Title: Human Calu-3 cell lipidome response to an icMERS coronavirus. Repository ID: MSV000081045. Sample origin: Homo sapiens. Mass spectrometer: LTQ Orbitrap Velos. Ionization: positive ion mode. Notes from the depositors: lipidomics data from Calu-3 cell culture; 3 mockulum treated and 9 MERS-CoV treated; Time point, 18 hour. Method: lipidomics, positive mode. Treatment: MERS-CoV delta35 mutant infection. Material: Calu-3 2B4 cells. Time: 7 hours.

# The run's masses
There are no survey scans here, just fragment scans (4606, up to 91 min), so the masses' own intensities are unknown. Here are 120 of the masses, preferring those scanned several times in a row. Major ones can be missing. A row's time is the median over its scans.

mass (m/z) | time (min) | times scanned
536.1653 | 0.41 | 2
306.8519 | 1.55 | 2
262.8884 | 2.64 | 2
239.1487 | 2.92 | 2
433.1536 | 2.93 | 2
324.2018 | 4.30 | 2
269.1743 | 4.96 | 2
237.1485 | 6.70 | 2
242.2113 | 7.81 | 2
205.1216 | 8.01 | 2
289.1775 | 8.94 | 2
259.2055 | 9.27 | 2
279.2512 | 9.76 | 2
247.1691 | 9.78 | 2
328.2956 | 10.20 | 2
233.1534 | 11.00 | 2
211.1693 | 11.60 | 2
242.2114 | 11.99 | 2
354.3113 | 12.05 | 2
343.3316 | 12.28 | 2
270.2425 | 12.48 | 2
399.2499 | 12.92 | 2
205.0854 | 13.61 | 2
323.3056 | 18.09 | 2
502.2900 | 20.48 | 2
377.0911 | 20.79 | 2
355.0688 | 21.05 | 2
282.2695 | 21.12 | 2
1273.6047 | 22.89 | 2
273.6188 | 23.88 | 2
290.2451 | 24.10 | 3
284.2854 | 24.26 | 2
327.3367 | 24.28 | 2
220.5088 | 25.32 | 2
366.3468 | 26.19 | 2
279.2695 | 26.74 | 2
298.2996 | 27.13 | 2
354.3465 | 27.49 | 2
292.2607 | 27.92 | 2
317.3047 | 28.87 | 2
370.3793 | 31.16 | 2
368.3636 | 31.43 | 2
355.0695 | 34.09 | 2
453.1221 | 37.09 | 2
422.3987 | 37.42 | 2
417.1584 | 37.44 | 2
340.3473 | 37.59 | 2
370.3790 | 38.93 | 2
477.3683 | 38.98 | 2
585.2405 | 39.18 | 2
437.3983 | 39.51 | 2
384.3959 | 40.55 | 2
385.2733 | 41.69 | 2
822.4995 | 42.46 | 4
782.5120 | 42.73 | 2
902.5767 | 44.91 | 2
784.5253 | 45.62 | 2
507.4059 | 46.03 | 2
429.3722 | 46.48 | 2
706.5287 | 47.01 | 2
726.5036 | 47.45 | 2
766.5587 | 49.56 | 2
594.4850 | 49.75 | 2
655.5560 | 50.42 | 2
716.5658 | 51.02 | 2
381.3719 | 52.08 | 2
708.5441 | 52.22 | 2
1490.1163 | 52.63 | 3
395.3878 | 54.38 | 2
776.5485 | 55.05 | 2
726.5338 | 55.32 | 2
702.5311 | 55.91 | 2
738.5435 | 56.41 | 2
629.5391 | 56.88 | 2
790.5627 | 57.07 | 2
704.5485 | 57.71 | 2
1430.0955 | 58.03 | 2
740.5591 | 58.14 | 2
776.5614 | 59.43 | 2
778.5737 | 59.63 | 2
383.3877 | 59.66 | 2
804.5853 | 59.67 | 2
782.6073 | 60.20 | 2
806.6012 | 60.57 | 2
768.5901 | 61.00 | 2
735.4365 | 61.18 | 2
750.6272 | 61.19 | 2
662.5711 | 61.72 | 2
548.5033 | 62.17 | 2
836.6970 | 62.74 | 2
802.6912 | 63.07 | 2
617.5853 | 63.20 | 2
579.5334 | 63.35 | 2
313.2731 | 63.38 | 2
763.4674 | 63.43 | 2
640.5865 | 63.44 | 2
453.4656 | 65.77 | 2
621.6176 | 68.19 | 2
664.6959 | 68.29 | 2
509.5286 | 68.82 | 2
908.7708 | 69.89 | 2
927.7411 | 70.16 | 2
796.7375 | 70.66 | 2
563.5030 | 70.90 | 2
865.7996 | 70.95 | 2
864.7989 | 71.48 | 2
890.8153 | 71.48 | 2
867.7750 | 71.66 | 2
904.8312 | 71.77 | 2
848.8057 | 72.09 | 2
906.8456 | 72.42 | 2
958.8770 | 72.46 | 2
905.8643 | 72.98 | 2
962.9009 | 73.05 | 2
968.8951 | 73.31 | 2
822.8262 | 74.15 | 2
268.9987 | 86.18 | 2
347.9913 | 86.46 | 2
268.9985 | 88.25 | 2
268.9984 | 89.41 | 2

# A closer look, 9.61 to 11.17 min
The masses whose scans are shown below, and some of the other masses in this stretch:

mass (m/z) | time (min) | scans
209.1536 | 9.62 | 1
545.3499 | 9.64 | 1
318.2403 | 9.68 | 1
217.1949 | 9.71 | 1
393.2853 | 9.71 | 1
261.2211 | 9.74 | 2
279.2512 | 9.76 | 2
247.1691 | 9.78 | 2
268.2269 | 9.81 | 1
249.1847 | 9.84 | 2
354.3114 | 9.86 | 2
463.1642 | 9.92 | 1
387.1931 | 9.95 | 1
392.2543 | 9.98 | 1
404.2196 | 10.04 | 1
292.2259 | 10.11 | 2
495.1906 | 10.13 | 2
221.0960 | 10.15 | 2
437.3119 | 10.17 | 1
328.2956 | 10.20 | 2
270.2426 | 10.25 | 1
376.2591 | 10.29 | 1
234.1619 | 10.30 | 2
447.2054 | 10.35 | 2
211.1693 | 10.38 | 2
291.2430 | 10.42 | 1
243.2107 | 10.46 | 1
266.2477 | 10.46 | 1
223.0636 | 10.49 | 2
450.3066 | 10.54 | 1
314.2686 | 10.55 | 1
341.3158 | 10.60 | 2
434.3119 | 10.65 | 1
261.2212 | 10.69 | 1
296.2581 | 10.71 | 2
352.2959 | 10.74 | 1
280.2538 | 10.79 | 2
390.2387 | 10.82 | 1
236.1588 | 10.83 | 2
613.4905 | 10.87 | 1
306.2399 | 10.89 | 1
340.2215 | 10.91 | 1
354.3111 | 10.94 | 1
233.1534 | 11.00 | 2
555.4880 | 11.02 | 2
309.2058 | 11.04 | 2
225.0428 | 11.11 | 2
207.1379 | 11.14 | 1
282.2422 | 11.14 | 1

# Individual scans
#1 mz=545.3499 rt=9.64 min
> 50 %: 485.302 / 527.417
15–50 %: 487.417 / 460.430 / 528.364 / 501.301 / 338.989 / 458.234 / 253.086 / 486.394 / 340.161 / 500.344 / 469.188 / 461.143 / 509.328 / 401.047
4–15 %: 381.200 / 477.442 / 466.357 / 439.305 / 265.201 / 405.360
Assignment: Tentative composition C31H50N2O4P+. Another ion of the same compound would help confirm this.

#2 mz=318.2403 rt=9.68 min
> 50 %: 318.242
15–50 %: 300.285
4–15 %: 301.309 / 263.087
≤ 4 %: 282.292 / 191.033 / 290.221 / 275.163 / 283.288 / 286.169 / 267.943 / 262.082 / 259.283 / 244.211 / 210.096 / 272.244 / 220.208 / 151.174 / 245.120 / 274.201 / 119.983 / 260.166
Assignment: Ion formula C18H33NNaO2+; adduct and structure open. Another ion of the same compound would help confirm this.

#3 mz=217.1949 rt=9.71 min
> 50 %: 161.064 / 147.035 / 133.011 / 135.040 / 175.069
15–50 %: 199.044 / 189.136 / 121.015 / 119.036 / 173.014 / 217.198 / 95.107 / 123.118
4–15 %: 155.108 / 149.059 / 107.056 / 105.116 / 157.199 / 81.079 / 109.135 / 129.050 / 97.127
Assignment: Ion formula C16H25+; adduct and structure open. A better scan would help confirm this. Some main peaks are unassigned, so the spectrum may be mixed.

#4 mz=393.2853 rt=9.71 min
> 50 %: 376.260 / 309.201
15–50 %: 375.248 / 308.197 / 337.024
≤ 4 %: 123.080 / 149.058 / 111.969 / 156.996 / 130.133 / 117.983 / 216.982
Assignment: Tentative composition C21H37N4O3+.
Possible structures for C21H33N3O3 [M+NH4]+ (probability):
CC(C)(C)C(=O)Nc1cc(NC(=O)C(C)(C)C)cc(NC(=O)C(C)(C)C)c1 35%
N-[3,5-bis(3-methylbutanoylamino)phenyl]-3-methylbutanamide, CC(C)CC(=O)Nc1cc(NC(=O)CC(C)C)cc(NC(=O)CC(C)C)c1 18%
not listed 47%
Peaks:
308.197 C16H26N3O3+ (loss of C5H11N)
376.260 C21H34N3O3+ (loss of NH3)

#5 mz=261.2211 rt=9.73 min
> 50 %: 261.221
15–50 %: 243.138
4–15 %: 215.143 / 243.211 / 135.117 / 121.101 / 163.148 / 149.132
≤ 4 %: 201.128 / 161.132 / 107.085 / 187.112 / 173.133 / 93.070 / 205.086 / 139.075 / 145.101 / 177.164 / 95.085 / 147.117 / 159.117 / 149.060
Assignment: Ion formula C18H29O+; adduct and structure open.

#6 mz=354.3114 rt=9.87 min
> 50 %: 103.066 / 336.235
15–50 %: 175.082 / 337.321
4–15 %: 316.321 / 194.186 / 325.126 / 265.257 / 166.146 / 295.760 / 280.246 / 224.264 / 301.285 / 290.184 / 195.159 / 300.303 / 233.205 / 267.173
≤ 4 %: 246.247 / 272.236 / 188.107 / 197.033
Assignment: Likely siloxane background ion. A better scan would help confirm this.

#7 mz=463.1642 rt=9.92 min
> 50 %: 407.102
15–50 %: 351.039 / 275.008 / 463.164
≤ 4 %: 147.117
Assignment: Losses from the precursor: C4H8 to 407.102. Tentative formulas, best first: C29H23N2O4+ 0.41; C20H33O8P2+ 0.37. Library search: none.

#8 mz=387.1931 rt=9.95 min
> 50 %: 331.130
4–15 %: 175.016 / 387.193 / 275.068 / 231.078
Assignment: Losses from the precursor: C4H8 to 331.130. Tentative formulas, best first: C19H32O6P+ 0.36. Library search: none.

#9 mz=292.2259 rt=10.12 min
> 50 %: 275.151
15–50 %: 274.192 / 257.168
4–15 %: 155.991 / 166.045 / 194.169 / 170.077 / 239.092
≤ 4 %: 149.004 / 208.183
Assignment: Ion formula C18H30NO2+; adduct and structure open. A better scan would help confirm this. Some main peaks are unassigned, so the spectrum may be mixed.

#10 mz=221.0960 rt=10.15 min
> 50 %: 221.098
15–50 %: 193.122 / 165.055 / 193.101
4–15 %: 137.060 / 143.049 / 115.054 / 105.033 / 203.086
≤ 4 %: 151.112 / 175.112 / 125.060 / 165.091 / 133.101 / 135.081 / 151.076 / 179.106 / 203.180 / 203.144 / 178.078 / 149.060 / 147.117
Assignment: Ion formula C16H13O+; adduct and structure open. A better scan would help confirm this.

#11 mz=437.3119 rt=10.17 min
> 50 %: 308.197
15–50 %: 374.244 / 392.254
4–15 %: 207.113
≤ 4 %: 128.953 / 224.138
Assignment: Losses from the precursor: C2H7N to 392.254. Tentative formulas, best first: C23H41N4O4+ 0.65. The first would be C23H40N4O4 as [M+H]+. Assuming C23H41N4O4+: peaks explained: 392.254 C21H34N3O4+, 374.244 C21H32N3O3+, 308.197 C16H26N3O3+, 207.113 C11H15N2O2+. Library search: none.

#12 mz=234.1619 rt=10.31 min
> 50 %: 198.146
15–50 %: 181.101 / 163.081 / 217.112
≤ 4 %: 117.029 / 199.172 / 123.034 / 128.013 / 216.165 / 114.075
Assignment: Tentative composition C12H25ClNO+. A better scan would help confirm this. Some main peaks are unassigned, so the spectrum may be mixed.

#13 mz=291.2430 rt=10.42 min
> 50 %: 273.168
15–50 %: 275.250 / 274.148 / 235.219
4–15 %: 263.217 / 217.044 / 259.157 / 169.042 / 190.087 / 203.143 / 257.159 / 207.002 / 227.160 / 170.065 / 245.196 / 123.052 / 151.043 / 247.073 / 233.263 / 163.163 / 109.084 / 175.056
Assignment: Tentative composition C18H31N2O+. A better scan would help confirm this.

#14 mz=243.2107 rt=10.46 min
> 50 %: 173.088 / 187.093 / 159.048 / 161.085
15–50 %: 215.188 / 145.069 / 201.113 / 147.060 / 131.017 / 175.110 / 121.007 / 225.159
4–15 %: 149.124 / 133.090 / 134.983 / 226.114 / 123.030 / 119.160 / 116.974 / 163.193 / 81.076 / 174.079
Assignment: Ion formula C18H27+; adduct and structure open. A better scan would help confirm this. Some main peaks are unassigned, so the spectrum may be mixed.

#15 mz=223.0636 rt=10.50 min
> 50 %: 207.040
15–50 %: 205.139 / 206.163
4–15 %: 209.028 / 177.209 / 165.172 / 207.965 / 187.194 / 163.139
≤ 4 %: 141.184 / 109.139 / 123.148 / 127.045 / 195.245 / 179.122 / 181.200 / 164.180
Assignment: Likely siloxane background ion. A better scan would help confirm this.

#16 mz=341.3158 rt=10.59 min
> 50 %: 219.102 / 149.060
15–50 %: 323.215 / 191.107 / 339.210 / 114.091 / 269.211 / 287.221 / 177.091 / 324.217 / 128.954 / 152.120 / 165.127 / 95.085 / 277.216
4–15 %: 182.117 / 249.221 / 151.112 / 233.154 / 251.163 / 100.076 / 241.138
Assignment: Tentative composition C20H41N2O2+. A better scan would help confirm this.

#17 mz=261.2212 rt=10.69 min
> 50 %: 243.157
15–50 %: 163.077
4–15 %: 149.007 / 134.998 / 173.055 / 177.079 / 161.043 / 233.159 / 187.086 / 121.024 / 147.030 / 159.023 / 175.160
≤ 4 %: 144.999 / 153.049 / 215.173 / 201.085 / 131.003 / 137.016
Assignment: Tentative composition C18H29O+. A better scan would help confirm this. Some main peaks are unassigned, so the spectrum may be mixed.

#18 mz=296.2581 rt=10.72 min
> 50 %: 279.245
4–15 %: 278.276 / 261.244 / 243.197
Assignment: Ion formula C18H34NO2+; adduct and structure open. A better scan would help confirm this. Some main peaks are unassigned, so the spectrum may be mixed.

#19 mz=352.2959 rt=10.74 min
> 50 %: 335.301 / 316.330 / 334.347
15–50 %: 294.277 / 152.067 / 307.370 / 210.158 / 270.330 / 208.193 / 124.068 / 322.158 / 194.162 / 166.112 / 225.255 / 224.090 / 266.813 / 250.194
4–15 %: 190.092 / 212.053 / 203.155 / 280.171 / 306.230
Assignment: Tentative composition C20H38N3O2+. A better scan would help confirm this. Some main peaks are unassigned, so the spectrum may be mixed.

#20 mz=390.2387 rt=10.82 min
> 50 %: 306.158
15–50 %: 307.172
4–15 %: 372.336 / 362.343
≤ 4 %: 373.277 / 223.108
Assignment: Ion formula C21H32N3O4+; adduct and structure open. A better scan would help confirm this.
Peaks:
306.158 C16H22N2O4+•

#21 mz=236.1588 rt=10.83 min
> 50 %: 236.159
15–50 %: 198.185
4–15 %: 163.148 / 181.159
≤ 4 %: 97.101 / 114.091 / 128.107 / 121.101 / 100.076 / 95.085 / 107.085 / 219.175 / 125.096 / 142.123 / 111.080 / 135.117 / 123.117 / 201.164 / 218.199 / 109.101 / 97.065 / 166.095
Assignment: By mass alone: 163.148 C12H19+, 128.107 C7H14NO+, 114.091 C6H12NO+, 100.076 C5H10NO+. No confident formula. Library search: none.

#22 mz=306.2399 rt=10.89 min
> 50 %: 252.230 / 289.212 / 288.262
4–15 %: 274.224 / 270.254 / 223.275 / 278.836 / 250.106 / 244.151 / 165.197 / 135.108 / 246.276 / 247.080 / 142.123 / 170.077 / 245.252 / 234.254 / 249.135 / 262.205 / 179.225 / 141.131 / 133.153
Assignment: Tentative composition C17H33NNaO2+.

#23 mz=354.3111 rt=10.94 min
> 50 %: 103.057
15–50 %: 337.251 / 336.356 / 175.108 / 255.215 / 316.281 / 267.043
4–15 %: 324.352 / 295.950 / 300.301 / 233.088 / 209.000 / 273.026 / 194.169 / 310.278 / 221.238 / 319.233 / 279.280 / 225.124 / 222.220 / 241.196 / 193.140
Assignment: Likely siloxane background ion. A better scan would help confirm this.

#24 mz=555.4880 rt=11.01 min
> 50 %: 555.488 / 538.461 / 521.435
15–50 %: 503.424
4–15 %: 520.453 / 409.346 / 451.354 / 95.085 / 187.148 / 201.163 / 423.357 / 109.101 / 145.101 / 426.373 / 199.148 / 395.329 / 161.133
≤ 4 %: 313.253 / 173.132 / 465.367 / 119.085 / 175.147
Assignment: Tentative composition C36H63N2O2+. Another ion of the same compound would help confirm this.
Peaks:
95.085 C7H11+
109.101 C8H13+
119.085 C9H11+
145.101 C11H13+
161.133 C12H17+
173.132 C13H17+
175.147 C13H19+
187.148 C14H19+
199.148 C15H19+
201.163 C15H21+
313.253 C22H33O+
395.329 C28H43O+
409.346 C29H45O+
426.373 C29H48NO+
520.453 C36H58NO+ (loss of H2O + NH3)
538.461 C36H60NO2+ (loss of NH3)
555.488 C36H63N2O2+ (precursor)

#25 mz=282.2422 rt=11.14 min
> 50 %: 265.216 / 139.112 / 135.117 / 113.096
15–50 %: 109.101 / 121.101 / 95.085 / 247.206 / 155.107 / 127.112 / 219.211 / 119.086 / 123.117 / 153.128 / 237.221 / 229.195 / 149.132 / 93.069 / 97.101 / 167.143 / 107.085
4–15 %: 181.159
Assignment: Ion formula C17H32NO2+; adduct and structure open.
Peaks:
93.069 C7H9+
95.085 C7H11+
97.101 C7H13+
107.085 C8H11+
109.101 C8H13+
113.096 C7H13O+
119.086 C9H11+
121.101 C9H13+
123.117 C9H15+
127.112 C8H15O+
135.117 C10H15+
139.112 C9H15O+
149.132 C11H17+
153.128 C10H17O+
155.107 C9H15O2+
167.143 C11H19O+
181.159 C12H21O+
219.211 C16H27+ (loss of CH5NO2)
229.195 C17H25+ (loss of 2 H2O + NH3)
237.221 C16H29O+ (loss of CH3NO)
247.206 C17H27O+ (loss of H2O + NH3)
265.216 C17H29O2+ (loss of NH3)

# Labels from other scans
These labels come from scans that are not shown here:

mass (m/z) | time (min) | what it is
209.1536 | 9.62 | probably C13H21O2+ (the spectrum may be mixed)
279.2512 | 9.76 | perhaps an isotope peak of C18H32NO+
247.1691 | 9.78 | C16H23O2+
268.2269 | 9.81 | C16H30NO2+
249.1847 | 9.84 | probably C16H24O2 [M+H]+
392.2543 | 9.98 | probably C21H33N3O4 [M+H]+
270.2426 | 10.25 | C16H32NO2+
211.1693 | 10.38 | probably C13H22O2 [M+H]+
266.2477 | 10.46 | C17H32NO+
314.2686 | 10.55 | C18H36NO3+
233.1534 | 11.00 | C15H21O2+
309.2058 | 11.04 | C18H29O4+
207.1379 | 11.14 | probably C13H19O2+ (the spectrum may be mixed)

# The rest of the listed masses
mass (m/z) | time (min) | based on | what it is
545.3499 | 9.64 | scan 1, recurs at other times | tentatively C31H50N2O4P+ (perhaps background, or a peak's tail)
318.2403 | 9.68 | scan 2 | probably C18H33NNaO2+
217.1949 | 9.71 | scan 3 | probably C16H25+ (the spectrum may be mixed)
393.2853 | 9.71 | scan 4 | tentatively C21H37N4O3+
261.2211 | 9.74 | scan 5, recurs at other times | probably C18H29O+ (perhaps background, or a peak's tail)
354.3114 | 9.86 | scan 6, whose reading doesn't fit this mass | unassigned
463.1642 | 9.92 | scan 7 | unassigned
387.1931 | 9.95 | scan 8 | unassigned
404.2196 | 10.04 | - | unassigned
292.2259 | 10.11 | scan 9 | probably C18H30NO2+ (the spectrum may be mixed)
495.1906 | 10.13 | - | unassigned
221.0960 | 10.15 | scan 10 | probably C16H13O+
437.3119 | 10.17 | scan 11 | unassigned
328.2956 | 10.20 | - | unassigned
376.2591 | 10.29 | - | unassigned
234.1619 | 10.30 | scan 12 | tentatively C12H25ClNO+ (the spectrum may be mixed)
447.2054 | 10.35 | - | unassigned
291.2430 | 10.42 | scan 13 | tentatively C18H31N2O+
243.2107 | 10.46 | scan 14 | probably C18H27+ (the spectrum may be mixed)
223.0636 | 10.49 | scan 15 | probably a siloxane background ion
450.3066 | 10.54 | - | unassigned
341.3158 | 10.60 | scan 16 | tentatively C20H41N2O2+
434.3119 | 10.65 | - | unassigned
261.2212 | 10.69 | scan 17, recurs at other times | tentatively C18H29O+ (the spectrum may be mixed) (perhaps background, or a peak's tail)
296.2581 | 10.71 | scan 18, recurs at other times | probably C18H34NO2+ (the spectrum may be mixed) (perhaps background, or a peak's tail)
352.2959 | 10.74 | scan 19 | tentatively C20H38N3O2+ (the spectrum may be mixed)
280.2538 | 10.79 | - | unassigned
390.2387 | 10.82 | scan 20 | probably C21H32N3O4+
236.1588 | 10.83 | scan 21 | unassigned
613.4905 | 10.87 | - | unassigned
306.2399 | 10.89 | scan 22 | tentatively C17H33NNaO2+
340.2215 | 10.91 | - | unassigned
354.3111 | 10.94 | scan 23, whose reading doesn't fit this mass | unassigned
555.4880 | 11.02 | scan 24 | tentatively C36H63N2O2+
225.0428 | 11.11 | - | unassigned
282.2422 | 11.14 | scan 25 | C17H32NO2+